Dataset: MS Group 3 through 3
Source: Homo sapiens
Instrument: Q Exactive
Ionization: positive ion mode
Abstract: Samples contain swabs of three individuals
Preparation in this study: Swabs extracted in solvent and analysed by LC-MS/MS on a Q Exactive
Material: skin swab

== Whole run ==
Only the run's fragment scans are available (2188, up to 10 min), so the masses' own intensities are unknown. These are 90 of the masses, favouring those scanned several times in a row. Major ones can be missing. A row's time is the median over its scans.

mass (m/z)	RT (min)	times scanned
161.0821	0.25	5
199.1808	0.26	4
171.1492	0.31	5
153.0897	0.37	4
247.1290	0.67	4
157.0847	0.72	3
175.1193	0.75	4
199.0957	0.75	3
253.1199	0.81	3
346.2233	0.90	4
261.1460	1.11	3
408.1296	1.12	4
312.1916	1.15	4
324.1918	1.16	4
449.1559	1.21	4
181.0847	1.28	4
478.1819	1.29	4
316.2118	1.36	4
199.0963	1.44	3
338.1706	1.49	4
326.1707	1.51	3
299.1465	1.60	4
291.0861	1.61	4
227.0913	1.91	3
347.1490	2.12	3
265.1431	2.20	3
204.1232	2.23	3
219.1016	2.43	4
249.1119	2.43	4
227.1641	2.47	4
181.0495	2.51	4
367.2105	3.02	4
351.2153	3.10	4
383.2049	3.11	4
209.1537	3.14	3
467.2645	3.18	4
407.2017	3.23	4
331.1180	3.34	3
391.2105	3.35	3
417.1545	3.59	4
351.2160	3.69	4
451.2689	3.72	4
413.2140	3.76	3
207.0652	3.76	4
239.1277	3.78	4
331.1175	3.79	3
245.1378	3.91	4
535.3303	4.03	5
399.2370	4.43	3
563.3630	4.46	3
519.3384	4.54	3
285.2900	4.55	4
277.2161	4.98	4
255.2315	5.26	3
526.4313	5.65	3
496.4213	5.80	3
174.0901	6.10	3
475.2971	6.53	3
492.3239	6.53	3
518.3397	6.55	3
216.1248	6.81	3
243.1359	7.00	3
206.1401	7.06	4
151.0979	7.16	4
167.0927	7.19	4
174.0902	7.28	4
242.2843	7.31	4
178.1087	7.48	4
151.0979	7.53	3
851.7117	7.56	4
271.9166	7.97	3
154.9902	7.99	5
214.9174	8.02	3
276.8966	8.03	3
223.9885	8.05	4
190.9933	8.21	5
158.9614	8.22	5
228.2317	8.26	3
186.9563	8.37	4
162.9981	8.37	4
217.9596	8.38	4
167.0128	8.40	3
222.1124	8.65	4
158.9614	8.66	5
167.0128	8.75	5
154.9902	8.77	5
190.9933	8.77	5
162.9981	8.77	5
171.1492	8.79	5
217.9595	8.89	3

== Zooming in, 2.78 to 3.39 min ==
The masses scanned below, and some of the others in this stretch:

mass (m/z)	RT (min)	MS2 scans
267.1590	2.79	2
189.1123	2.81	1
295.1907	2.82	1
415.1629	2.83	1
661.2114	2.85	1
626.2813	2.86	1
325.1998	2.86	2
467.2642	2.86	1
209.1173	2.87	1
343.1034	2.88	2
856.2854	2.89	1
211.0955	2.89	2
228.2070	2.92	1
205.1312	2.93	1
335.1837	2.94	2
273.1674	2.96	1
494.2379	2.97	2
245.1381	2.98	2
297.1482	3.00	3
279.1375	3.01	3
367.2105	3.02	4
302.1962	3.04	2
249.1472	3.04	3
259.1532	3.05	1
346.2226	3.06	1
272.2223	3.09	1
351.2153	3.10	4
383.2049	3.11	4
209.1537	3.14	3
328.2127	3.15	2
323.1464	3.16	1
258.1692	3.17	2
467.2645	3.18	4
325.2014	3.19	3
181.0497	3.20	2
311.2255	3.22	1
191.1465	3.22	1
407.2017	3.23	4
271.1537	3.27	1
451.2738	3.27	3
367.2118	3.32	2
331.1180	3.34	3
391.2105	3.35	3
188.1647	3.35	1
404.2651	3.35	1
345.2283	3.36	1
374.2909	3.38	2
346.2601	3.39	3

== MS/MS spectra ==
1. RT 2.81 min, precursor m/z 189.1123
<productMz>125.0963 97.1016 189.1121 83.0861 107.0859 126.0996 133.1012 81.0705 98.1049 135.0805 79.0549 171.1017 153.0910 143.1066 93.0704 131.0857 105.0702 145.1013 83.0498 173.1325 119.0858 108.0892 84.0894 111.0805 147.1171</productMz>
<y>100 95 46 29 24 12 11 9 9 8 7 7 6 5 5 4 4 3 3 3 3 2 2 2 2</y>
Composition C9H17O4+; not identified further. (p = 1.00).
Fragment ions:
- 79.0549 C6H7+
- 81.0705 C6H9+
- 83.0861 C6H11+
- 93.0704 C7H9+
- 97.1016 C7H13+ loss of C2H4O4
- 107.0859 C8H11+
- 143.1066 C8H15O2+ loss of CH2O2
- 153.0910 C9H13O2+ loss of 2 H2O
- 171.1017 C9H15O3+ loss of H2O
- 189.1121 C9H17O4+ precursor

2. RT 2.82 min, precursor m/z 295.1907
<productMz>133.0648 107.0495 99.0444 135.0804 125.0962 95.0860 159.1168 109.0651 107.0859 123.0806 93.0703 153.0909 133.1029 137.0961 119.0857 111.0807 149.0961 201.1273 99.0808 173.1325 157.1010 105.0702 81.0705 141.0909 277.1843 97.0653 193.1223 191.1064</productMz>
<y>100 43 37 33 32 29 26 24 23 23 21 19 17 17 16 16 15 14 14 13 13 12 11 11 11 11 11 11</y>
Likely formula C17H26O4 ([M+H]+, ion C17H27O4+). (p = 0.98).
Fragment ions:
- 81.0705 C6H9+
- 93.0703 C7H9+
- 95.0860 C7H11+
- 97.0653 C6H9O+
- 99.0444 C5H7O2+
- 99.0808 C6H11O+
- 105.0702 C8H9+
- 107.0495 C7H7O+
- 107.0859 C8H11+
- 109.0651 C7H9O+
- 111.0807 C7H11O+
- 119.0857 C9H11+
- 133.0648 C9H9O+
- 137.0961 C9H13O+
- 141.0909 C8H13O2+
- 149.0961 C10H13O+
- 153.0909 C9H13O2+
- 157.1010 C12H13+
- 159.1168 C12H15+
- 173.1325 C13H17+
- 191.1064 C12H15O2+
- 193.1223 C12H17O2+
- 201.1273 C14H17O+

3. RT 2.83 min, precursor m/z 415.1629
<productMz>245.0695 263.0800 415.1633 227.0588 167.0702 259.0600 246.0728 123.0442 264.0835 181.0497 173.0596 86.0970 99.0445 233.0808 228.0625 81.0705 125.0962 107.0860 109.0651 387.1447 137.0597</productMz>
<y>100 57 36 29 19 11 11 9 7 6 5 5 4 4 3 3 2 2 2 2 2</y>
Low-mass fragments fit 123.0442 C7H7O2+. Tentative formulas, best first: C23H24N2NaO4+, score 0.12. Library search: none.

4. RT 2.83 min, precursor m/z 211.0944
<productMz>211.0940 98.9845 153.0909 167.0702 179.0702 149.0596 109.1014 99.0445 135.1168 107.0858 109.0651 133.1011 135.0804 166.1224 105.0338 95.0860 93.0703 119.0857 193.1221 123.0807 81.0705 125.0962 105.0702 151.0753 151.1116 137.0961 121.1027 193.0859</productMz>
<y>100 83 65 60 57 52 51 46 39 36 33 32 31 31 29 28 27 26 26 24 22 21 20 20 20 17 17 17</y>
Likely formula C9H16O4 ([M+Na]+, ion C9H16NaO4+). (p = 0.91). Class: Fatty Acyls. Another ion of the same compound would help confirm this.
Fragment ions:
- 81.0705 C6H9+
- 93.0703 C7H9+
- 95.0860 C7H11+
- 99.0445 C5H7O2+
- 105.0338 C7H5O+
- 105.0702 C8H9+
- 107.0858 C8H11+
- 109.0651 C7H9O+
- 109.1014 C8H13+
- 119.0857 C9H11+
- 137.0961 C9H13O+
- 151.0753 C9H11O2+
- 153.0909 C9H13O2+
- 211.0940 C9H16NaO4+ precursor

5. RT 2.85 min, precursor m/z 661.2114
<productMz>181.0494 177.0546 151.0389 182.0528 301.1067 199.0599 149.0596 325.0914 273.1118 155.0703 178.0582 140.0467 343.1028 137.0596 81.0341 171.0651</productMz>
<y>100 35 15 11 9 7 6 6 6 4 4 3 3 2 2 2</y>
Composition C32H37O15+; not identified further. (p = 0.98).
Fragment ions:
- 149.0596 C9H9O2+
- 151.0389 C8H7O3+
- 155.0703 C8H11O3+
- 177.0546 C10H9O3+
- 181.0494 C9H9O4+
- 199.0599 C9H11O5+
- 273.1118 C16H17O4+
- 301.1067 C17H17O5+
- 325.0914 C15H17O8+

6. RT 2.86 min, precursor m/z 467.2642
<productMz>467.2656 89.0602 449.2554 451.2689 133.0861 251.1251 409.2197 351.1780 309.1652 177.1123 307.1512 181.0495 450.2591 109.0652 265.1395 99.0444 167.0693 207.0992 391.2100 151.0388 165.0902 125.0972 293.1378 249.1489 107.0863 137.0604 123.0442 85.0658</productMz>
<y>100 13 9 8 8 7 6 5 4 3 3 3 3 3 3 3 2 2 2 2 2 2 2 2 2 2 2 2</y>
Mass differences fit H2O to 449.2554. Low-mass fragments fit 137.0604 C8H9O2+, 133.0861 C6H13O3+, 123.0442 C7H7O2+, 109.0652 C7H9O+, 107.0863 C8H11+, 99.0444 C5H7O2+, 89.0602 C4H9O2+. Possible markers: 133.0861 (polyethylene glycol unit), 89.0602 (polyethylene glycol unit). No confident formula. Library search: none.

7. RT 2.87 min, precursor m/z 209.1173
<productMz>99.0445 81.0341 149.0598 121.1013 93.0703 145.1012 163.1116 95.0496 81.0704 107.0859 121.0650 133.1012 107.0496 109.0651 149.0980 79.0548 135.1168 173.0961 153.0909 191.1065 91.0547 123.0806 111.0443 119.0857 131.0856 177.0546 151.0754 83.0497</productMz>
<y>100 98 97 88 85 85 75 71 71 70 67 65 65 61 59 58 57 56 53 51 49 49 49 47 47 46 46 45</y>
Composition C12H17O3+; not identified further. (p = 1.00).
Fragment ions:
- 79.0548 C6H7+
- 81.0341 C5H5O+
- 81.0704 C6H9+
- 83.0497 C5H7O+
- 91.0547 C7H7+
- 93.0703 C7H9+
- 95.0496 C6H7O+
- 99.0445 C5H7O2+
- 107.0496 C7H7O+
- 107.0859 C8H11+
- 109.0651 C7H9O+
- 111.0443 C6H7O2+ loss of C6H10O
- 119.0857 C9H11+ loss of C3H6O3
- 121.0650 C8H9O+ loss of C4H8O2
- 131.0856 C10H11+ loss of C2H6O3
- 133.1012 C10H13+ loss of C2H4O3
- 135.1168 C10H15+ loss of C2H2O3
- 145.1012 C11H13+ loss of CH2O2 + H2O
- 149.0598 C9H9O2+ loss of C3H8O
- 151.0754 C9H11O2+ loss of C3H6O
- 153.0909 C9H13O2+ loss of C3H4O
- 163.1116 C11H15O+ loss of CH2O2
- 173.0961 C12H13O+ loss of 2 H2O
- 191.1065 C12H15O2+ loss of H2O

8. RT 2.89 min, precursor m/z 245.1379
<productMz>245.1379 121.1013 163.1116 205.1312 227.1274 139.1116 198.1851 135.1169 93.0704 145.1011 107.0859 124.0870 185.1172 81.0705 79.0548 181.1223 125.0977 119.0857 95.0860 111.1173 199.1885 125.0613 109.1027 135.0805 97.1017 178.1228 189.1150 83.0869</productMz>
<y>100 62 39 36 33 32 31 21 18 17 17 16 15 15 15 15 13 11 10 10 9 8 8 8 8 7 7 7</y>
Likely formula C12H20O5 ([M+H]+, ion C12H21O5+). (p = 0.89).
Chance of each structure for C12H20O5 [M+H]+:
- Pandangolide 1a, CC1CCCCCC(O)C(=O)C(O)CC(=O)O1: 9%
- 6-[5-(carboxymethyl)oxolan-2-yl]hexanoic acid, O=C(O)CCCCCC1CCC(CC(=O)O)O1: 5%
- O=C(O)CCCCCCCC1OC(=O)CC1O: 3%
- not listed: 83%
Fragment ions:
- 79.0548 C6H7+
- 81.0705 C6H9+
- 93.0704 C7H9+
- 95.0860 C7H11+
- 97.1017 C7H13+
- 107.0859 C8H11+
- 111.1173 C8H15+
- 119.0857 C9H11+
- 135.1169 C10H15+
- 139.1116 C9H15O+
- 145.1011 C11H13+
- 163.1116 C11H15O+
- 181.1223 C11H17O2+ loss of CH2O2 + H2O
- 185.1172 C10H17O3+ loss of C2H4O2
- 227.1274 C12H19O4+ loss of H2O
- 245.1379 C12H21O5+ precursor

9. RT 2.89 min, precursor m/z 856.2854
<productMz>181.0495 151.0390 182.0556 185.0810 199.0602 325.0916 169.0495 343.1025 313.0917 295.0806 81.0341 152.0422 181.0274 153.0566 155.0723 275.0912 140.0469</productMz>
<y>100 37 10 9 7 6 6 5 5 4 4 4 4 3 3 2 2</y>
Likely formula C38H46O21 ([M+NH4]+, ion C38H50NO21+). (p = 0.98). Class: Tannins.
Chance of each structure for C38H46O21 [M+NH4]+:
- COc1cc(C(=O)OCC2OC(Oc3cc(OC)c(OC)c(OC)c3)C(O)C(O)C2O)ccc1OC1OC(COC(=O)c2cc(OC)c(O)c(OC)c2)C(O)C(O)C1O (in silico): 11%
- not listed: 89%
Fragment ions:
- 151.0390 C8H7O3+
- 169.0495 C8H9O4+
- 181.0495 C9H9O4+
- 185.0810 C9H13O4+
- 199.0602 C9H11O5+
- 313.0917 C14H17O8+
- 325.0916 C15H17O8+
- 343.1025 C15H19O9+

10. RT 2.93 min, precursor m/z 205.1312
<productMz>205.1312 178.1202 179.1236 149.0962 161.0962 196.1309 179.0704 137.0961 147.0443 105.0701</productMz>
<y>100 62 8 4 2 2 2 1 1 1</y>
Ion formula probably C10H18N2NaO+. (p = 0.85).
Fragment ions:
- 149.0962 C10H13O+
- 178.1202 C9H17NNaO+ loss of HCN
- 205.1312 C10H18N2NaO+ precursor

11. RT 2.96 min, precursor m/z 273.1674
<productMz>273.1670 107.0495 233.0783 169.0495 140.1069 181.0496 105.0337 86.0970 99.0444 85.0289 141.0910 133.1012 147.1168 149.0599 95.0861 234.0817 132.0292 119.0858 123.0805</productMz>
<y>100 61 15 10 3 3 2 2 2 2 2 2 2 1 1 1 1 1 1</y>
Low-mass fragments fit 140.1069 C8H14NO+. No confident formula. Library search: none.

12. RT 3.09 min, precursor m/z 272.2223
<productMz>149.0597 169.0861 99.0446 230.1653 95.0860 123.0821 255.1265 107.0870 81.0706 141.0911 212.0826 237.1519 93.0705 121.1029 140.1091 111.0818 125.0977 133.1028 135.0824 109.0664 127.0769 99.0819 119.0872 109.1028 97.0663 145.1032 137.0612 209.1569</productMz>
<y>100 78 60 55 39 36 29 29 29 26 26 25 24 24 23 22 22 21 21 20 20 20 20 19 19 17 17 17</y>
Low-mass fragments fit 141.0911 C8H13O2+, 99.0446 C5H7O2+, 95.0860 C7H11+, 81.0706 C6H9+. No confident formula. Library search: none.

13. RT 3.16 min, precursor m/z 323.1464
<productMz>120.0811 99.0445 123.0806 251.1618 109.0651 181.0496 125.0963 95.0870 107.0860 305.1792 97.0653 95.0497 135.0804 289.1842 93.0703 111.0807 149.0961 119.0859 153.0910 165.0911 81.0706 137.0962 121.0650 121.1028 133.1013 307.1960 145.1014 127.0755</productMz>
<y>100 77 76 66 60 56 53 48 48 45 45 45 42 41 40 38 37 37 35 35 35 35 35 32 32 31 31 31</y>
Low-mass fragments fit 149.0961 C10H13O+, 145.1014 C11H13+, 137.0962 C9H13O+, 133.1013 C10H13+, 127.0755 C7H11O2+, 121.0650 C8H9O+, 120.0811 C8H10N+, 119.0859 C9H11+, 111.0807 C7H11O+, 109.0651 C7H9O+, 107.0860 C8H11+, 99.0445 C5H7O2+, 97.0653 C6H9O+, 95.0497 C6H7O+, 93.0703 C7H9+, 81.0706 C6H9+. Possible markers: 120.0811 (phenylalanine immonium). No confident formula. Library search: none.

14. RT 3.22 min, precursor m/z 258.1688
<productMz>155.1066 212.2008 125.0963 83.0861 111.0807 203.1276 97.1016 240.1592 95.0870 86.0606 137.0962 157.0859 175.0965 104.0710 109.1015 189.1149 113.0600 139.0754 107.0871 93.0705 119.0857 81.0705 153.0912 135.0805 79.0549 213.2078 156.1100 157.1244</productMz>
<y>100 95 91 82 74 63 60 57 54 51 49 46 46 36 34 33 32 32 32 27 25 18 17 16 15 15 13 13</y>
Ion formula probably C13H24NO4+. (p = 0.77).
Fragment ions:
- 79.0549 C6H7+
- 81.0705 C6H9+
- 83.0861 C6H11+
- 86.0606 C4H8NO+
- 93.0705 C7H9+
- 97.1016 C7H13+
- 104.0710 C4H10NO2+
- 109.1015 C8H13+
- 111.0807 C7H11O+
- 113.0600 C6H9O2+
- 119.0857 C9H11+
- 137.0962 C9H13O+
- 139.0754 C8H11O2+
- 153.0912 C9H13O2+
- 155.1066 C9H15O2+
- 157.0859 C8H13O3+
- 175.0965 C8H15O4+ loss of C5H9N
- 189.1149 C12H15NO+•
- 203.1276 C10H19O4+ loss of C3H5N
- 240.1592 C13H22NO3+ loss of H2O

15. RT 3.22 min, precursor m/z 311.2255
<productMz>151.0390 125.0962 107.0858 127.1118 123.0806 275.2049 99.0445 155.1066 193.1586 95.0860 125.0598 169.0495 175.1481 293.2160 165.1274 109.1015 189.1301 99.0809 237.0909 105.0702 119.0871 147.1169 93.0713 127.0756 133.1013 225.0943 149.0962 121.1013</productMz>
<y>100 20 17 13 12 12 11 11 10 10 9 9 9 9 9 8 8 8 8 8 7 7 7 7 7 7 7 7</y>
Mass differences fit 2 H2O to 275.2049. Low-mass fragments fit 147.1169 C11H15+, 133.1013 C10H13+, 109.1015 C8H13+, 107.0858 C8H11+, 105.0702 C8H9+, 99.0809 C6H11O+, 99.0445 C5H7O2+, 95.0860 C7H11+. No confident formula. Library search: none.

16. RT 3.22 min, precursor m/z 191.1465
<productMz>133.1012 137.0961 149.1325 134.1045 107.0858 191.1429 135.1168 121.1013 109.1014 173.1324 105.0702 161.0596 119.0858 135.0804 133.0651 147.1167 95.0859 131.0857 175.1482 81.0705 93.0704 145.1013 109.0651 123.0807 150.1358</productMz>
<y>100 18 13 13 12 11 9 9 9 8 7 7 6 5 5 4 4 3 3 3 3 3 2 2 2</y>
No confident formula. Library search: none.

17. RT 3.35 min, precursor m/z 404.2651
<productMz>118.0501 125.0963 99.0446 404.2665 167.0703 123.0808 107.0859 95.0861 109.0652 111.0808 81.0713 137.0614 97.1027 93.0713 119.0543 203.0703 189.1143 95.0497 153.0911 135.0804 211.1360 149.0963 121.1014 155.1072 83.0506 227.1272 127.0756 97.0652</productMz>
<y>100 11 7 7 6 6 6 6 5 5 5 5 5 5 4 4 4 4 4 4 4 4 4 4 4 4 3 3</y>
Ion formula probably C20H38NO7+. Another ion of the same compound would help confirm this. (p = 0.74).
Fragment ions:
- 95.0497 C6H7O+
- 95.0861 C7H11+
- 99.0446 C5H7O2+
- 107.0859 C8H11+
- 109.0652 C7H9O+
- 111.0808 C7H11O+
- 118.0501 C4H8NO3+
- 153.0911 C9H13O2+
- 167.0703 C9H11O3+
- 203.0703 C12H11O3+
- 404.2665 C20H38NO7+ precursor

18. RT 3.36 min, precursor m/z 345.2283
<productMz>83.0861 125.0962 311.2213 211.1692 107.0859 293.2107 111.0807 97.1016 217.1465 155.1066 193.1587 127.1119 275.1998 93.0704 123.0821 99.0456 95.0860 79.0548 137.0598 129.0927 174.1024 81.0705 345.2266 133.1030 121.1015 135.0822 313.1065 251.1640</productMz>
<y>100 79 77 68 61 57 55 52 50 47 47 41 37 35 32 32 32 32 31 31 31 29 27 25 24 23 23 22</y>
Low-mass fragments fit 174.1024 C10H12N3+, 155.1066 C9H15O2+, 127.1119 C8H15O+, 111.0807 C7H11O+, 107.0859 C8H11+, 97.1016 C7H13+, 95.0860 C7H11+, 93.0704 C7H9+, 83.0861 C6H11+, 81.0705 C6H9+, 79.0548 C6H7+. Tentative formulas, best first: C18H33O6+, score 0.15. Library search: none.

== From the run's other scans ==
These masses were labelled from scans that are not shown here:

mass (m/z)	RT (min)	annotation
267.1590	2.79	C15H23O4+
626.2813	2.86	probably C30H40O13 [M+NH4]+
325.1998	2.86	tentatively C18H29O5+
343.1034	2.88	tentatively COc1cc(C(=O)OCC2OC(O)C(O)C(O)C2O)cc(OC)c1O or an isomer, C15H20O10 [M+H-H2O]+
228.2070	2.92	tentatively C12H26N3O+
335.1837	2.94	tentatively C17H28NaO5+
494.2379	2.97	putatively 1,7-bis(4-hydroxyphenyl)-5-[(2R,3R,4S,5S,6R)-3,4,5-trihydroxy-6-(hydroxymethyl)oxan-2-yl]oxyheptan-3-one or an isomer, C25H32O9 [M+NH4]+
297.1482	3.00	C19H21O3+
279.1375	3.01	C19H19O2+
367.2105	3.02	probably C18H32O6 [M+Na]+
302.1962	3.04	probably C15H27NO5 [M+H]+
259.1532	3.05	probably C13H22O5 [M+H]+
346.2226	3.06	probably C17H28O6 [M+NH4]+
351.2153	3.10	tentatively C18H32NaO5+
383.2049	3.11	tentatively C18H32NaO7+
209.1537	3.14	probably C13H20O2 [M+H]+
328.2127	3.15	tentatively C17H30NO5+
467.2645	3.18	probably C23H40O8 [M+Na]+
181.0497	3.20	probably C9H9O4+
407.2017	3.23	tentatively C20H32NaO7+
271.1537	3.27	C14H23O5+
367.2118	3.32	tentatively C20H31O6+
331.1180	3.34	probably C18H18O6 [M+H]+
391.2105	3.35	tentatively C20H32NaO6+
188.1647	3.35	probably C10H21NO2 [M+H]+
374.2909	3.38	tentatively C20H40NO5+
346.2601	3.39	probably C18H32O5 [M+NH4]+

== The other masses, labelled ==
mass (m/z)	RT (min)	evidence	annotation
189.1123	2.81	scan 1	C9H17O4+
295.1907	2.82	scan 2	probably C17H26O4 [M+H]+
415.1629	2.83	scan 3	unknown
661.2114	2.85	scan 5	C32H37O15+
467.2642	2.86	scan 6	unknown
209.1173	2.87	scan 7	C12H17O3+
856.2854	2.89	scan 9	probably C38H46O21 [M+NH4]+
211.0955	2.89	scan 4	probably C9H16O4 [M+Na]+
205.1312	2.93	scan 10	tentatively C10H18N2NaO+
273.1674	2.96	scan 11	unknown
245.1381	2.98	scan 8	probably C12H20O5 [M+H]+
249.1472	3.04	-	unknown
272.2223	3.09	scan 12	unknown
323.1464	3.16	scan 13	unknown
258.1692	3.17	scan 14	tentatively C13H24NO4+
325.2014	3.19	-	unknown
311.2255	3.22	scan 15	unknown
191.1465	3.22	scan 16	unknown
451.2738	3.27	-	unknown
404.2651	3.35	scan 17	tentatively C20H38NO7+
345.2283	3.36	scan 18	unknown